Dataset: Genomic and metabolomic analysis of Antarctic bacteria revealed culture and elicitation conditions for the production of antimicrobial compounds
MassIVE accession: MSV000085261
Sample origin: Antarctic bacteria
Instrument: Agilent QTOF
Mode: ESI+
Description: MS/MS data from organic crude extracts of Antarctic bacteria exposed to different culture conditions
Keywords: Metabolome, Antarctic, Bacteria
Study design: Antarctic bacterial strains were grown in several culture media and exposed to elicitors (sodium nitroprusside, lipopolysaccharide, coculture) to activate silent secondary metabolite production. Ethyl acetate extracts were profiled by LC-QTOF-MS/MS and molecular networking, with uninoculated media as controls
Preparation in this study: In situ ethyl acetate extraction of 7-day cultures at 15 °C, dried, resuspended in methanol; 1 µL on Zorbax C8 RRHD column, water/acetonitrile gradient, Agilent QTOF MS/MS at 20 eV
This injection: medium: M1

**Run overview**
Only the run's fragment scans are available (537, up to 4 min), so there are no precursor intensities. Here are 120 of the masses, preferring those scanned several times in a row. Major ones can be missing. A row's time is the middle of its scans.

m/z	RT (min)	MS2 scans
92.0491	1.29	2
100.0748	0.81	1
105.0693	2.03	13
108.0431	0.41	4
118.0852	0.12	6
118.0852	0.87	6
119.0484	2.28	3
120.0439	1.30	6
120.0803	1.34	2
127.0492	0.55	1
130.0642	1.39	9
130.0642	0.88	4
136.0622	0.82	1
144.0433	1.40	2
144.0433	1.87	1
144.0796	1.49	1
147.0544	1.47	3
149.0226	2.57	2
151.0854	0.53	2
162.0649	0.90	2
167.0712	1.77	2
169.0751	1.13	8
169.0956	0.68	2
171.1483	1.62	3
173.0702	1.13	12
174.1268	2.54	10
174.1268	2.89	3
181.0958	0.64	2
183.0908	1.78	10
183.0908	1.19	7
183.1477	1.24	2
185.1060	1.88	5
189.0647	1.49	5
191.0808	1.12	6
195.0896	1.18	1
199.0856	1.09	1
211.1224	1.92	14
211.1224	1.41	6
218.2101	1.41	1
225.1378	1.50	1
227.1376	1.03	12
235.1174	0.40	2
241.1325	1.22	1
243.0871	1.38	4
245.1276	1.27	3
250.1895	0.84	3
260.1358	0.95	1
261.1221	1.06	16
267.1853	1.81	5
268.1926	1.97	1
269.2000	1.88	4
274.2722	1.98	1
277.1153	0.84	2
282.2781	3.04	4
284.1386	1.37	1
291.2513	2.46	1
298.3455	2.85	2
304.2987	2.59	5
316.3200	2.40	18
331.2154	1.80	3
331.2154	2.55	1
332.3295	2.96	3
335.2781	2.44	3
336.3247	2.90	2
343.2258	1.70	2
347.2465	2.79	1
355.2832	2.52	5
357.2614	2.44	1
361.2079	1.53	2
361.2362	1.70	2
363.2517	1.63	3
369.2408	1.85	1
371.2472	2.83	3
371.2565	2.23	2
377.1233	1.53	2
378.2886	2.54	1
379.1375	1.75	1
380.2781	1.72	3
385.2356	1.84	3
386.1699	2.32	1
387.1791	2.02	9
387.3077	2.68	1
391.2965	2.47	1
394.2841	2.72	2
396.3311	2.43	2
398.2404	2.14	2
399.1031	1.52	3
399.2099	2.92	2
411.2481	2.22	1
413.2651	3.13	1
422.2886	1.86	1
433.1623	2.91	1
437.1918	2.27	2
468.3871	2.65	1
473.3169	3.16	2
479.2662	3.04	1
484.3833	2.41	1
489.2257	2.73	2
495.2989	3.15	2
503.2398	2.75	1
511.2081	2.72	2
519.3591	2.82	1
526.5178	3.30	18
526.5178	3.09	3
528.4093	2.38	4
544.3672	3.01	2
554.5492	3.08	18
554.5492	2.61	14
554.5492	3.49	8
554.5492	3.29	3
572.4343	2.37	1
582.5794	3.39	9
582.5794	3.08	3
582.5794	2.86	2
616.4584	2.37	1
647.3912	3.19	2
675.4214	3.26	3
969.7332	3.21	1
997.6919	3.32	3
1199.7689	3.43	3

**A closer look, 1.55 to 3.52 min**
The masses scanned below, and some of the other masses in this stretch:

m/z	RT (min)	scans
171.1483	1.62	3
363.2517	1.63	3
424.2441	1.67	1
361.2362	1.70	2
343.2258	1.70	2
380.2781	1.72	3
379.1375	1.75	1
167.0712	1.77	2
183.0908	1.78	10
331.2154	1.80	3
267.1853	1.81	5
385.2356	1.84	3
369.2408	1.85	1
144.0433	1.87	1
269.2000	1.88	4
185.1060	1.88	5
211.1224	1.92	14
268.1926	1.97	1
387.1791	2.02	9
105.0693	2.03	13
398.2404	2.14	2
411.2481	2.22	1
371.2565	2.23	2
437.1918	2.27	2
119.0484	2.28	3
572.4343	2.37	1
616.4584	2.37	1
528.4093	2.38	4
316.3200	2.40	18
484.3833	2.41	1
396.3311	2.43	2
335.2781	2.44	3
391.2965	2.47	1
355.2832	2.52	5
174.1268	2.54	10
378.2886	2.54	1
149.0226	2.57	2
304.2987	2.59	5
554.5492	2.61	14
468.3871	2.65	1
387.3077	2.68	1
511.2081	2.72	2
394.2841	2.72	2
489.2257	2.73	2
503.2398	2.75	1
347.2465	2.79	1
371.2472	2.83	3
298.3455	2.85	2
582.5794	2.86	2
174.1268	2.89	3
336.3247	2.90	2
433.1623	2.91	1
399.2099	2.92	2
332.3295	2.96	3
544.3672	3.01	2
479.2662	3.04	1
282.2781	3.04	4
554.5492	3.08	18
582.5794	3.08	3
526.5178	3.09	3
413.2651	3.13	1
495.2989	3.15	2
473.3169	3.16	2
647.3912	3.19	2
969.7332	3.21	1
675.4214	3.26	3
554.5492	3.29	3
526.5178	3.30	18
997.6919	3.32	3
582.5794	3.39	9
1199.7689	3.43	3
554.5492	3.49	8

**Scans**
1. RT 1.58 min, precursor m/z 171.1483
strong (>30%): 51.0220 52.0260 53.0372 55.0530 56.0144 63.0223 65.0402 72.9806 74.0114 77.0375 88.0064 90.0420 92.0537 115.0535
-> Ion formula C9H19N2O+; adduct and structure open. This scan alone may not settle the call.

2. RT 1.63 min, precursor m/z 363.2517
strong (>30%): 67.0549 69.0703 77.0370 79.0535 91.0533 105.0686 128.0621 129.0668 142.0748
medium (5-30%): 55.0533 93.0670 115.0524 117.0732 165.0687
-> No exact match. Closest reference: Corticosterone, CC12CCC(=O)C=C1CCC1C2C(O)CC2(C)C(C(=O)CO)CCC12 ([M+H]+ 347.2217), shifted by +16.0313 (+CH4). That gives C22H34O4 ([M+H]+). The link is tentative.
Assigned peaks:
m/z 165.0687 C13H9+
m/z 115.0524 C9H7+
m/z 105.0686 C8H9+
m/z 91.0533 C7H7+
m/z 79.0535 C6H7+
m/z 77.0370 C6H5+
m/z 69.0703 C5H9+
m/z 67.0549 C5H7+
m/z 55.0533 C4H7+

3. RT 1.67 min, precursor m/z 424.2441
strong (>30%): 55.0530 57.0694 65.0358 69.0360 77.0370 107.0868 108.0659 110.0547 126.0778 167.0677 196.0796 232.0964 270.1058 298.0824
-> Ion formula C24H35NNaO4+; adduct and structure open. Another ion of the same compound would help confirm this.
Assigned peaks:
m/z 232.0964 C13H14NO3+
m/z 167.0677 C7H12NaO3+
m/z 108.0659 C3H10NO3+
m/z 107.0868 C8H11+
m/z 57.0694 C4H9+
m/z 55.0530 C4H7+

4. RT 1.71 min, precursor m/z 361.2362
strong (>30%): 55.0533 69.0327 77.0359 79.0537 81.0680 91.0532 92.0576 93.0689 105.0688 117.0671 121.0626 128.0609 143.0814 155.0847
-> Likely formula C22H32O4 ([M+H]+, ion C22H33O4+).
Assigned peaks:
m/z 155.0847 C12H11+
m/z 105.0688 C8H9+
m/z 93.0689 C7H9+
m/z 91.0532 C7H7+
m/z 81.0680 C6H9+
m/z 79.0537 C6H7+
m/z 69.0327 C4H5O+
m/z 55.0533 C4H7+

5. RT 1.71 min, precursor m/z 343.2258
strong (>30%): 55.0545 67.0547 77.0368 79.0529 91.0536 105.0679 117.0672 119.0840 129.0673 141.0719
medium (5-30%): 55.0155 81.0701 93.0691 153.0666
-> Comes out with scan 4, and the two masses fit one molecule, C22H32O4, as [M+H]+ there and [M+H-H2O]+ here. The ion is then C22H31O3+.
Assigned peaks:
m/z 119.0840 C9H11+
m/z 105.0679 C8H9+
m/z 93.0691 C7H9+
m/z 91.0536 C7H7+
m/z 81.0701 C6H9+
m/z 79.0529 C6H7+
m/z 77.0368 C6H5+
m/z 67.0547 C5H7+
m/z 55.0545 C4H7+

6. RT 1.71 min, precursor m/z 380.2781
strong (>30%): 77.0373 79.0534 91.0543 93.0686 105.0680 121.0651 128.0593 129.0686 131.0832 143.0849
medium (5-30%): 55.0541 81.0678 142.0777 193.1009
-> Ion formula C22H38NO4+; adduct and structure open.
Assigned peaks:
m/z 193.1009 C15H13+
m/z 143.0849 C11H11+
m/z 129.0686 C10H9+
m/z 121.0651 C8H9O+
m/z 105.0680 C8H9+
m/z 93.0686 C7H9+
m/z 91.0543 C7H7+
m/z 79.0534 C6H7+
m/z 77.0373 C6H5+
m/z 55.0541 C4H7+

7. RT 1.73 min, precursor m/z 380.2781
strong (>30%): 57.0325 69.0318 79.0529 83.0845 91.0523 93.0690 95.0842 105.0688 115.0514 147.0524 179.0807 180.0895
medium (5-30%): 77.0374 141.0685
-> Ion formula C22H38NO4+; adduct and structure open.
Assigned peaks:
m/z 141.0685 C11H9+
m/z 105.0688 C8H9+
m/z 95.0842 C7H11+
m/z 93.0690 C7H9+
m/z 83.0845 C6H11+
m/z 79.0529 C6H7+
m/z 77.0374 C6H5+
m/z 69.0318 C4H5O+
m/z 57.0325 C3H5O+

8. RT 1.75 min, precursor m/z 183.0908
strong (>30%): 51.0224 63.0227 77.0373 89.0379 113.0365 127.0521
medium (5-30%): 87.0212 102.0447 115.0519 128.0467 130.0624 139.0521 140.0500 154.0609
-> Likely formula C12H10N2 ([M+H]+, ion C12H11N2+).
Structure candidates for C12H10N2 [M+H]+, most likely first:
0.07 5,10-dihydrophenazine, c1ccc2c(c1)Nc1ccccc1N2
0.05 9H-carbazol-3-amine, Nc1ccc2[nH]c3ccccc3c2c1
0.88 other
Assigned peaks:
m/z 140.0500 C10H6N+ (loss of C2H5N)
m/z 89.0379 C7H5+ (loss of C5H6N2)
m/z 77.0373 C6H5+
m/z 63.0227 C5H3+
m/z 51.0224 C4H3+

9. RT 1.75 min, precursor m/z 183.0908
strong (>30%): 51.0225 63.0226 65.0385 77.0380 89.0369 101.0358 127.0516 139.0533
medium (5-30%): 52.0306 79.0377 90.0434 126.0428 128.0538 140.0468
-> Likely formula C12H10N2 ([M+H]+, ion C12H11N2+).
Structure candidates for C12H10N2 [M+H]+, most likely first:
0.07 5,10-dihydrophenazine, c1ccc2c(c1)Nc1ccccc1N2
0.05 9H-carbazol-3-amine, Nc1ccc2[nH]c3ccccc3c2c1
0.88 other
Assigned peaks:
m/z 139.0533 C11H7+ (loss of CH4N2)
m/z 89.0369 C7H5+ (loss of C5H6N2)
m/z 77.0380 C6H5+
m/z 65.0385 C5H5+
m/z 63.0226 C5H3+
m/z 51.0225 C4H3+

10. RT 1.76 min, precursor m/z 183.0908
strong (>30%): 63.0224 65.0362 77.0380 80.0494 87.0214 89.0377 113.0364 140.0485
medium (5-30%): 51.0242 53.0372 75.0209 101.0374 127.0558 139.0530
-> Likely formula C12H10N2 ([M+H]+, ion C12H11N2+).
Structure candidates for C12H10N2 [M+H]+, most likely first:
0.19 5,10-dihydrophenazine, c1ccc2c(c1)Nc1ccccc1N2
0.04 9H-carbazol-3-amine, Nc1ccc2[nH]c3ccccc3c2c1
0.77 other
Assigned peaks:
m/z 140.0485 C10H6N+ (loss of C2H5N)
m/z 139.0530 C11H7+ (loss of CH4N2)
m/z 101.0374 C8H5+ (loss of C4H6N2)
m/z 89.0377 C7H5+ (loss of C5H6N2)
m/z 80.0494 C5H6N+
m/z 77.0380 C6H5+
m/z 63.0224 C5H3+
m/z 53.0372 C4H5+
m/z 51.0242 C4H3+

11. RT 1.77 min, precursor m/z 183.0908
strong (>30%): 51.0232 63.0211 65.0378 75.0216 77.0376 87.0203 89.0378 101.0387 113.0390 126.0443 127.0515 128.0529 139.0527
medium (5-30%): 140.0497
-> Likely formula C12H10N2 ([M+H]+, ion C12H11N2+).
Structure candidates for C12H10N2 [M+H]+, most likely first:
0.07 5,10-dihydrophenazine, c1ccc2c(c1)Nc1ccccc1N2
0.05 9H-carbazol-3-amine, Nc1ccc2[nH]c3ccccc3c2c1
0.88 other
Assigned peaks:
m/z 140.0497 C10H6N+ (loss of C2H5N)
m/z 139.0527 C11H7+ (loss of CH4N2)
m/z 113.0390 C9H5+ (loss of C3H6N2)
m/z 101.0387 C8H5+ (loss of C4H6N2)
m/z 89.0378 C7H5+ (loss of C5H6N2)
m/z 77.0376 C6H5+
m/z 65.0378 C5H5+
m/z 63.0211 C5H3+
m/z 51.0232 C4H3+

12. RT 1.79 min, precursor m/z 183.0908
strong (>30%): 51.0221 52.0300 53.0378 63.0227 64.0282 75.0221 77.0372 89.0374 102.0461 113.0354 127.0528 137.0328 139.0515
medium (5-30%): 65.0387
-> Likely formula C12H10N2 ([M+H]+, ion C12H11N2+).
Structure candidates for C12H10N2 [M+H]+, most likely first:
0.07 5,10-dihydrophenazine, c1ccc2c(c1)Nc1ccccc1N2
0.05 9H-carbazol-3-amine, Nc1ccc2[nH]c3ccccc3c2c1
0.88 other
Assigned peaks:
m/z 127.0528 C10H7+ (loss of C2H4N2)
m/z 89.0374 C7H5+ (loss of C5H6N2)
m/z 77.0372 C6H5+
m/z 65.0387 C5H5+
m/z 63.0227 C5H3+
m/z 53.0378 C4H5+
m/z 51.0221 C4H3+

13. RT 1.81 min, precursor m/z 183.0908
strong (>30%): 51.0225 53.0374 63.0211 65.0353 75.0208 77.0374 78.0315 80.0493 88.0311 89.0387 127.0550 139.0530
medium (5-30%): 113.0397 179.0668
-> Likely formula C12H10N2 ([M+H]+, ion C12H11N2+).
Structure candidates for C12H10N2 [M+H]+, most likely first:
0.07 5,10-dihydrophenazine, c1ccc2c(c1)Nc1ccccc1N2
0.05 9H-carbazol-3-amine, Nc1ccc2[nH]c3ccccc3c2c1
0.88 other
Assigned peaks:
m/z 139.0530 C11H7+ (loss of CH4N2)
m/z 127.0550 C10H7+ (loss of C2H4N2)
m/z 113.0397 C9H5+ (loss of C3H6N2)
m/z 89.0387 C7H5+ (loss of C5H6N2)
m/z 80.0493 C5H6N+
m/z 77.0374 C6H5+
m/z 53.0374 C4H5+
m/z 51.0225 C4H3+

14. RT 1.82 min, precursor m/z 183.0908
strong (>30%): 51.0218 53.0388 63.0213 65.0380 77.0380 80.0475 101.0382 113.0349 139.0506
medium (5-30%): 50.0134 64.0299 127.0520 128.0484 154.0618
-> Likely formula C12H10N2 ([M+H]+, ion C12H11N2+).
Structure candidates for C12H10N2 [M+H]+, most likely first:
0.25 5,10-dihydrophenazine, c1ccc2c(c1)Nc1ccccc1N2
0.04 4-N-phenylcyclohexa-2,5-diene-1,4-diimine, N=C1C=CC(=Nc2ccccc2)C=C1
0.04 9H-carbazol-3-amine, Nc1ccc2[nH]c3ccccc3c2c1
0.67 other
Assigned peaks:
m/z 128.0484 C9H6N+ (loss of C3H5N)
m/z 101.0382 C8H5+ (loss of C4H6N2)
m/z 77.0380 C6H5+
m/z 65.0380 C5H5+
m/z 63.0213 C5H3+
m/z 53.0388 C4H5+
m/z 51.0218 C4H3+

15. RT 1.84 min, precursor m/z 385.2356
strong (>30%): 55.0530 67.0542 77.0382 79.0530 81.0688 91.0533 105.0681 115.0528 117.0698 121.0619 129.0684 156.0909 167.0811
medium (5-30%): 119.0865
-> Likely formula C24H32O4 ([M+H]+, ion C24H33O4+).
Structure candidates for C24H32O4 [M+H]+, most likely first:
0.39 Etynodiol diacetate, C#CC1(OC(C)=O)CCC2C3CCC4=CC(OC(C)=O)CCC4C3CCC21C
0.21 Resibufogenin, CC12CCC(O)CC1CCC1C2CCC2(C)C(c3ccc(=O)oc3)CC3OC312
0.10 C=C1CC2C(CCC3(C)C2CCC3(OC(C)=O)C(C)=O)C2(C)CCC(=O)C=C12
0.10 CC12CCC(=O)C=C1CC(CO)C1C2CCC2(C)C1C1CC1C21CCC(=O)O1
0.03 C=C1CC2C3CCC4=CC(=O)CCC4(C)C3CCC2(C)C1(OC(C)=O)C(C)=O
0.17 other
Assigned peaks:
m/z 129.0684 C10H9+
m/z 119.0865 C9H11+
m/z 117.0698 C9H9+
m/z 115.0528 C9H7+
m/z 105.0681 C8H9+
m/z 91.0533 C7H7+
m/z 81.0688 C6H9+
m/z 79.0530 C6H7+
m/z 77.0382 C6H5+
m/z 67.0542 C5H7+
m/z 55.0530 C4H7+

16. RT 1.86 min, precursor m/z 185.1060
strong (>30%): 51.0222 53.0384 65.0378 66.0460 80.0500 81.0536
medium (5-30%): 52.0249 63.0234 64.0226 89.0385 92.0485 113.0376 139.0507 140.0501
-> Likely formula C12H12N2 ([M+H]+, ion C12H13N2+).
Assigned peaks:
m/z 140.0501 C10H6N+ (loss of C2H7N)
m/z 113.0376 C9H5+ (loss of C3H8N2)
m/z 92.0485 C6H6N+ (loss of C6H7N)
m/z 89.0385 C7H5+ (loss of C5H8N2)
m/z 80.0500 C5H6N+
m/z 65.0378 C5H5+
m/z 63.0234 C5H3+
m/z 53.0384 C4H5+
m/z 51.0222 C4H3+

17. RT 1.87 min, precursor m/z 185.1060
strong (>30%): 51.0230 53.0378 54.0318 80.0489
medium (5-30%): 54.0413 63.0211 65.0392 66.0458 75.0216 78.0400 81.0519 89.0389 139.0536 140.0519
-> Likely formula C12H12N2 ([M+H]+, ion C12H13N2+).
Assigned peaks:
m/z 139.0536 C11H7+ (loss of CH6N2)
m/z 89.0389 C7H5+ (loss of C5H8N2)
m/z 80.0489 C5H6N+
m/z 65.0392 C5H5+
m/z 63.0211 C5H3+
m/z 53.0378 C4H5+
m/z 51.0230 C4H3+

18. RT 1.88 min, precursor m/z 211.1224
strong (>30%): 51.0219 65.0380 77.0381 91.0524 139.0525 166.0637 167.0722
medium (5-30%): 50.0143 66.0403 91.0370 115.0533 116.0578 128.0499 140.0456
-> Likely formula C14H14N2 ([M+H]+, ion C14H15N2+).
Structure candidates for C14H14N2 [M+H]+, most likely first:
0.07 N,N-diphenylaziridin-1-amine, c1ccc(N(c2ccccc2)N2CC2)cc1
0.05 2-ethenyl-1,1-diphenylhydrazine, C=CNN(c1ccccc1)c1ccccc1
0.88 other
Assigned peaks:
m/z 166.0637 C12H8N+ (loss of C2H7N)
m/z 139.0525 C11H7+ (loss of C3H8N2)
m/z 128.0499 C9H6N+ (loss of C5H9N)
m/z 115.0533 C9H7+ (loss of C5H8N2)
m/z 91.0524 C7H7+
m/z 77.0381 C6H5+
m/z 65.0380 C5H5+
m/z 51.0219 C4H3+

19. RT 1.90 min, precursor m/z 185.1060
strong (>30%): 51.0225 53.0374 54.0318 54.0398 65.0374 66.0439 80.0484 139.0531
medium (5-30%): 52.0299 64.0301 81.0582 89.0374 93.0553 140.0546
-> Likely formula C12H12N2 ([M+H]+, ion C12H13N2+).
Assigned peaks:
m/z 139.0531 C11H7+ (loss of CH6N2)
m/z 89.0374 C7H5+ (loss of C5H8N2)
m/z 80.0484 C5H6N+
m/z 65.0374 C5H5+
m/z 53.0374 C4H5+
m/z 51.0225 C4H3+

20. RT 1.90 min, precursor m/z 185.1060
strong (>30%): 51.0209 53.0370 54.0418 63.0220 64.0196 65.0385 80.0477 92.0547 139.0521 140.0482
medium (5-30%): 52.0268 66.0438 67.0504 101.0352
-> Likely formula C12H12N2 ([M+H]+, ion C12H13N2+).
Structure candidates for C12H12N2 [M+H]+, most likely first:
0.26 2-N-phenylbenzene-1,2-diamine, Nc1ccccc1Nc1ccccc1
0.04 N-Phenyl-1,4-benzenediamine, Nc1ccc(Nc2ccccc2)cc1
0.03 4a,5,10,10a-tetrahydrophenazine, C1=CC2Nc3ccccc3NC2C=C1
0.67 other
Assigned peaks:
m/z 140.0482 C10H6N+ (loss of C2H7N)
m/z 80.0477 C5H6N+
m/z 65.0385 C5H5+
m/z 64.0196 C4H2N+
m/z 63.0220 C5H3+
m/z 53.0370 C4H5+

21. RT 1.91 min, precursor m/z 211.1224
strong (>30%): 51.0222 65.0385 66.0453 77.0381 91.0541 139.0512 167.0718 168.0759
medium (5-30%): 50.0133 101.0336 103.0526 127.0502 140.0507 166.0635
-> Likely formula C14H14N2 ([M+H]+, ion C14H15N2+).
Structure candidates for C14H14N2 [M+H]+, most likely first:
0.07 N,N-diphenylaziridin-1-amine, c1ccc(N(c2ccccc2)N2CC2)cc1
0.05 2-ethenyl-1,1-diphenylhydrazine, C=CNN(c1ccccc1)c1ccccc1
0.88 other
Assigned peaks:
m/z 166.0635 C12H8N+ (loss of C2H7N)
m/z 103.0526 C8H7+
m/z 91.0541 C7H7+
m/z 77.0381 C6H5+
m/z 65.0385 C5H5+
m/z 51.0222 C4H3+

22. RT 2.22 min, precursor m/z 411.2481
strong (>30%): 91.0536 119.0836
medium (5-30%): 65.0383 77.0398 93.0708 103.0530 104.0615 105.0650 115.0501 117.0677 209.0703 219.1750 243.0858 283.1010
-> Ion formula C24H36NaO4+; adduct and structure open. Another ion of the same compound would help confirm this.
Assigned peaks:
m/z 219.1750 C15H23O+
m/z 93.0708 C7H9+
m/z 91.0536 C7H7+
m/z 77.0398 C6H5+
m/z 65.0383 C5H5+

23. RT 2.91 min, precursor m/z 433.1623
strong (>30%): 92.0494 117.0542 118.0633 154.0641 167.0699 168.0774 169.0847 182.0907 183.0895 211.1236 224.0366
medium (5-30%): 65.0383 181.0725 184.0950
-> Small ions: 117.0542 C5H9O3+, 92.0494 C6H6N+. Formula candidates: C18H29N2O8S+ 0.09. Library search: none.

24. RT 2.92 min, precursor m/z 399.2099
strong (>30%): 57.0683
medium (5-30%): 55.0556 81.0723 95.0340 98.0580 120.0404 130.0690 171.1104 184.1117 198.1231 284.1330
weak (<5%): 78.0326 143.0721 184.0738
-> Small ions: 57.0683 C4H9+, 55.0556 C4H7+. No formula scored well. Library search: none.

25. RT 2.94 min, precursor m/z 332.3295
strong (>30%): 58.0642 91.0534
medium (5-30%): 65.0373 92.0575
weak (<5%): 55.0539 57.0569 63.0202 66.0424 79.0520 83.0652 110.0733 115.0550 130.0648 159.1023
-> [M]+ of C23H42N; probably Benzyl-dimethyl-tetradecylammonium, CCCCCCCCCCCCCC[N+](C)(C)Cc1ccccc1 or a near isomer.
Assigned peaks:
m/z 91.0534 C7H7+
m/z 65.0373 C5H5+
m/z 58.0642 C3H8N+

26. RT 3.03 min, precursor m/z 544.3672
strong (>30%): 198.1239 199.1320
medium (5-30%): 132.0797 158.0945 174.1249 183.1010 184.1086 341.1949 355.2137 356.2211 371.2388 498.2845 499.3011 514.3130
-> Tentative composition C38H46N3+. This scan alone may not settle the call. Some main peaks are unassigned, so the spectrum may be mixed.

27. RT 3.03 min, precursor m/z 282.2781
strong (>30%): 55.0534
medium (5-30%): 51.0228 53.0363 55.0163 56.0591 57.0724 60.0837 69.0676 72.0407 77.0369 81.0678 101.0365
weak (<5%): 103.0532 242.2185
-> Ion formula C18H36NO+; adduct and structure open. This scan alone may not settle the call.
Assigned peaks:
m/z 77.0369 C6H5+
m/z 55.0534 C4H7+
m/z 55.0163 C3H3O+
m/z 51.0228 C4H3+

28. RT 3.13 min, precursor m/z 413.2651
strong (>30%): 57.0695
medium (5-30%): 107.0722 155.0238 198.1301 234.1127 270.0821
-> Tentative composition C24H38NaO4+. This scan alone may not settle the call.
Structure candidates for C24H38O4 [M+Na]+, most likely first:
0.20 Bis(2-ethylhexyl) terephthalate, CCCCC(CC)COC(=O)c1ccc(C(=O)OCC(CC)CCCC)cc1
0.80 other
Assigned peaks:
m/z 57.0695 C4H9+

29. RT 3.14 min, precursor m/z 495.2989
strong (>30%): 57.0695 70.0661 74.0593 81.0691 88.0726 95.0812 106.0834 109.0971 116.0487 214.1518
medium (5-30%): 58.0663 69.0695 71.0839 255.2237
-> Small ions: 74.0593 C3H8NO+, 71.0839 C5H11+, 70.0661 C4H8N+, 69.0695 C5H9+, 58.0663 C3H8N+, 57.0695 C4H9+. No formula scored well. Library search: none.

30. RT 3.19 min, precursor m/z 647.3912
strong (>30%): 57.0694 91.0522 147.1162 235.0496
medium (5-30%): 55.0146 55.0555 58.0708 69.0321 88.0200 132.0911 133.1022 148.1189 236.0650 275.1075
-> Small ions: 57.0694 C4H9+, 55.0555 C4H7+. No formula scored well. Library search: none.

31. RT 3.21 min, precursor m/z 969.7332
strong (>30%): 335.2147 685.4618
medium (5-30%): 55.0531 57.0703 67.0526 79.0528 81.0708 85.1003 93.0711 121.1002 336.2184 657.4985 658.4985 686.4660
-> Tentative composition C57H102NaO10+. Likely class: Glycerolipids.
Assigned peaks:
m/z 685.4618 C39H66NaO8+
m/z 657.4985 C39H70NaO6+
m/z 121.1002 C9H13+
m/z 93.0711 C7H9+
m/z 85.1003 C6H13+
m/z 81.0708 C6H9+
m/z 57.0703 C4H9+
m/z 55.0531 C4H7+

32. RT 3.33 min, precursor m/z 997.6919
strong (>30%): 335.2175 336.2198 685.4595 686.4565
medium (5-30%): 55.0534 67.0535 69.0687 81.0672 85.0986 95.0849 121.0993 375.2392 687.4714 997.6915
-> Tentative composition C57H98NaO12+.
Assigned peaks:
m/z 997.6915 C57H98NaO12+ precursor
m/z 375.2392 C19H35O7+
m/z 95.0849 C7H11+
m/z 69.0687 C5H9+
m/z 67.0535 C5H7+
m/z 55.0534 C4H7+

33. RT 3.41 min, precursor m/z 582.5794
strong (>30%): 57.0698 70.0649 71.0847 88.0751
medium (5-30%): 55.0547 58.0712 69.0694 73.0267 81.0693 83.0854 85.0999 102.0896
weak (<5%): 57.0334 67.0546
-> Formula candidates: C37H76NO3+ 0.76. The first would be C37H75NO3 as [M+H]+. Assuming C37H76NO3+: assigned ions: 102.0896 C5H12NO+, 88.0751 C4H10NO+, 85.0999 C6H13+, 83.0854 C6H11+, 81.0693 C6H9+, 73.0267 C3H5O2+, 71.0847 C5H11+, 70.0649 C4H8N+, 69.0694 C5H9+, 67.0546 C5H7+, 57.0698 C4H9+, 57.0334 C3H5O+, 55.0547 C4H7+. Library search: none.

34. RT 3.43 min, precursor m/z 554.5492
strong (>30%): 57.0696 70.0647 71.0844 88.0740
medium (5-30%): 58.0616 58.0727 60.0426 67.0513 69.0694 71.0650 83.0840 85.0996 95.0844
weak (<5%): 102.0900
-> Tentative composition C35H72NO3+.
Assigned peaks:
m/z 95.0844 C7H11+
m/z 85.0996 C6H13+
m/z 83.0840 C6H11+
m/z 71.0844 C5H11+
m/z 69.0694 C5H9+
m/z 57.0696 C4H9+

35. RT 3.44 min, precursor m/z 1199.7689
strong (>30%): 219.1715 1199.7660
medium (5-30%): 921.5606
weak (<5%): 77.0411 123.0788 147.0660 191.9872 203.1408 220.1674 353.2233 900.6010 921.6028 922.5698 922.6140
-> [M+Na]+ of C73H108O12, probably Antioxidant 1010, CC(C)(C)c1cc(CCC(=O)OCC(COC(=O)CCc2cc(C(C)(C)C)c(O)c(C(C)(C)C)c2)(COC(=O)CCc2cc(C(C)(C)C)c(O)c(C(C)(C)C)c2)COC(=O)CCc2cc(C(C)(C)C)c(O)c(C(C)(C)C)c2)cc(C(C)(C)C)c1O. Likely class: Carboxylic acids and derivatives. This scan alone may not settle the call.
Structure candidates for C73H108O12 [M+Na]+, most likely first:
0.86 Antioxidant 1010, CC(C)(C)c1cc(CCC(=O)OCC(COC(=O)CCc2cc(C(C)(C)C)c(O)c(C(C)(C)C)c2)(COC(=O)CCc2cc(C(C)(C)C)c(O)c(C(C)(C)C)c2)COC(=O)CCc2cc(C(C)(C)C)c(O)c(C(C)(C)C)c2)cc(C(C)(C)C)c1O
0.14 other
Assigned peaks:
m/z 1199.7660 C73H108NaO12+ precursor
m/z 147.0660 C6H11O4+

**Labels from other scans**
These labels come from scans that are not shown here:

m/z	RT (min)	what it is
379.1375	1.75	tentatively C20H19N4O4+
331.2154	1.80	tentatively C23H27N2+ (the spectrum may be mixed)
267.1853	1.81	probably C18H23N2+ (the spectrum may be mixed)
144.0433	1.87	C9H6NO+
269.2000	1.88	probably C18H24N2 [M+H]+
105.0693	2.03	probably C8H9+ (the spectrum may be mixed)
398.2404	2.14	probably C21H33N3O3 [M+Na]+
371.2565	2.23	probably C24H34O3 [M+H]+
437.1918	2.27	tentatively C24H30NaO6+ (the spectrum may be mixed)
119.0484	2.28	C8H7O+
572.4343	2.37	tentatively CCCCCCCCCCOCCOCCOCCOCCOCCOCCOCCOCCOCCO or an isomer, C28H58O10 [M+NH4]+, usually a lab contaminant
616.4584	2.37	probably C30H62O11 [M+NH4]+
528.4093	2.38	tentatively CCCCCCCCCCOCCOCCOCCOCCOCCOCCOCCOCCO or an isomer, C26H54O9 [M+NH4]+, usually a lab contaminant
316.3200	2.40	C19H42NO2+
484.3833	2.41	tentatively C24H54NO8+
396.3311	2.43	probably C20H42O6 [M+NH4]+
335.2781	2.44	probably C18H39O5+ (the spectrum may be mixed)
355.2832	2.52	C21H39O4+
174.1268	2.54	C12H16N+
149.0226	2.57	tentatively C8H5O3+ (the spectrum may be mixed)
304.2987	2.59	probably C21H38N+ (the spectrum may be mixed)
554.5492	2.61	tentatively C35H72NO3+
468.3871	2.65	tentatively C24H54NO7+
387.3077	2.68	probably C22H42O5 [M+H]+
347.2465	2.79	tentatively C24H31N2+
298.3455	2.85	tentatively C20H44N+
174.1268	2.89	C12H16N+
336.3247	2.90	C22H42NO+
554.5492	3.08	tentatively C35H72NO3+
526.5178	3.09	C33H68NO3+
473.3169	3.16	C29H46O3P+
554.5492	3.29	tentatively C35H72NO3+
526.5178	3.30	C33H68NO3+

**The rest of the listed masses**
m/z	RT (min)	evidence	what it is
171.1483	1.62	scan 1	probably C9H19N2O+
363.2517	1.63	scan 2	probably C22H34O4 [M+H]+
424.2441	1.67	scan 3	probably C24H35NNaO4+
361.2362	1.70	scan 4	probably C22H32O4 [M+H]+
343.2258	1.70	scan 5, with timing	probably [M+H-H2O]+ of the molecule that gives 361.2362 (C22H32O4)
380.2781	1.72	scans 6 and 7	C22H38NO4+
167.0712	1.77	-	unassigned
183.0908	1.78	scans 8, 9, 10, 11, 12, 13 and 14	probably C12H10N2 [M+H]+
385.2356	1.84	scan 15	probably C24H32O4 [M+H]+
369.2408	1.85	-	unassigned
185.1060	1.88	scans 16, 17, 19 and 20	probably C12H12N2 [M+H]+
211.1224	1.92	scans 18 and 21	probably C14H14N2 [M+H]+
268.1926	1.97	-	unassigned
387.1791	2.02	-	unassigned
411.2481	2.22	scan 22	probably C24H36NaO4+
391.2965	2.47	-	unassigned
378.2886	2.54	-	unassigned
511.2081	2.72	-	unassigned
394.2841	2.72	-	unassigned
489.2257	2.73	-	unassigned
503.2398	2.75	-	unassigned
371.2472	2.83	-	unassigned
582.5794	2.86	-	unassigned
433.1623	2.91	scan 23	unassigned
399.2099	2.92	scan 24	unassigned
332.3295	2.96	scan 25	likely Benzyl-dimethyl-tetradecylammonium or an isomer, C23H42N [M]+, usually a lab contaminant
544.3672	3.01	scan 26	tentatively C38H46N3+ (the spectrum may be mixed)
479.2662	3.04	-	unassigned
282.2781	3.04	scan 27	probably C18H36NO+
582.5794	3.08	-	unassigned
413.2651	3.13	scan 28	tentatively C24H38NaO4+
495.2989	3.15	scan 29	unassigned
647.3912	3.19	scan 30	unassigned
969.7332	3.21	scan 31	tentatively C57H102NaO10+
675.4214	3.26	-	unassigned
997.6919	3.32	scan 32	tentatively C57H98NaO12+
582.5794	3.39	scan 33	unassigned
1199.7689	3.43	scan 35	likely Antioxidant 1010, C73H108O12 [M+Na]+, usually a lab contaminant
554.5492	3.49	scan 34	tentatively C35H72NO3+

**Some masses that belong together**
- At 1.70 min, 2 masses probably come from one molecule, C22H32O4: 361.2362 [M+H]+ and 343.2258 [M+H-H2O]+.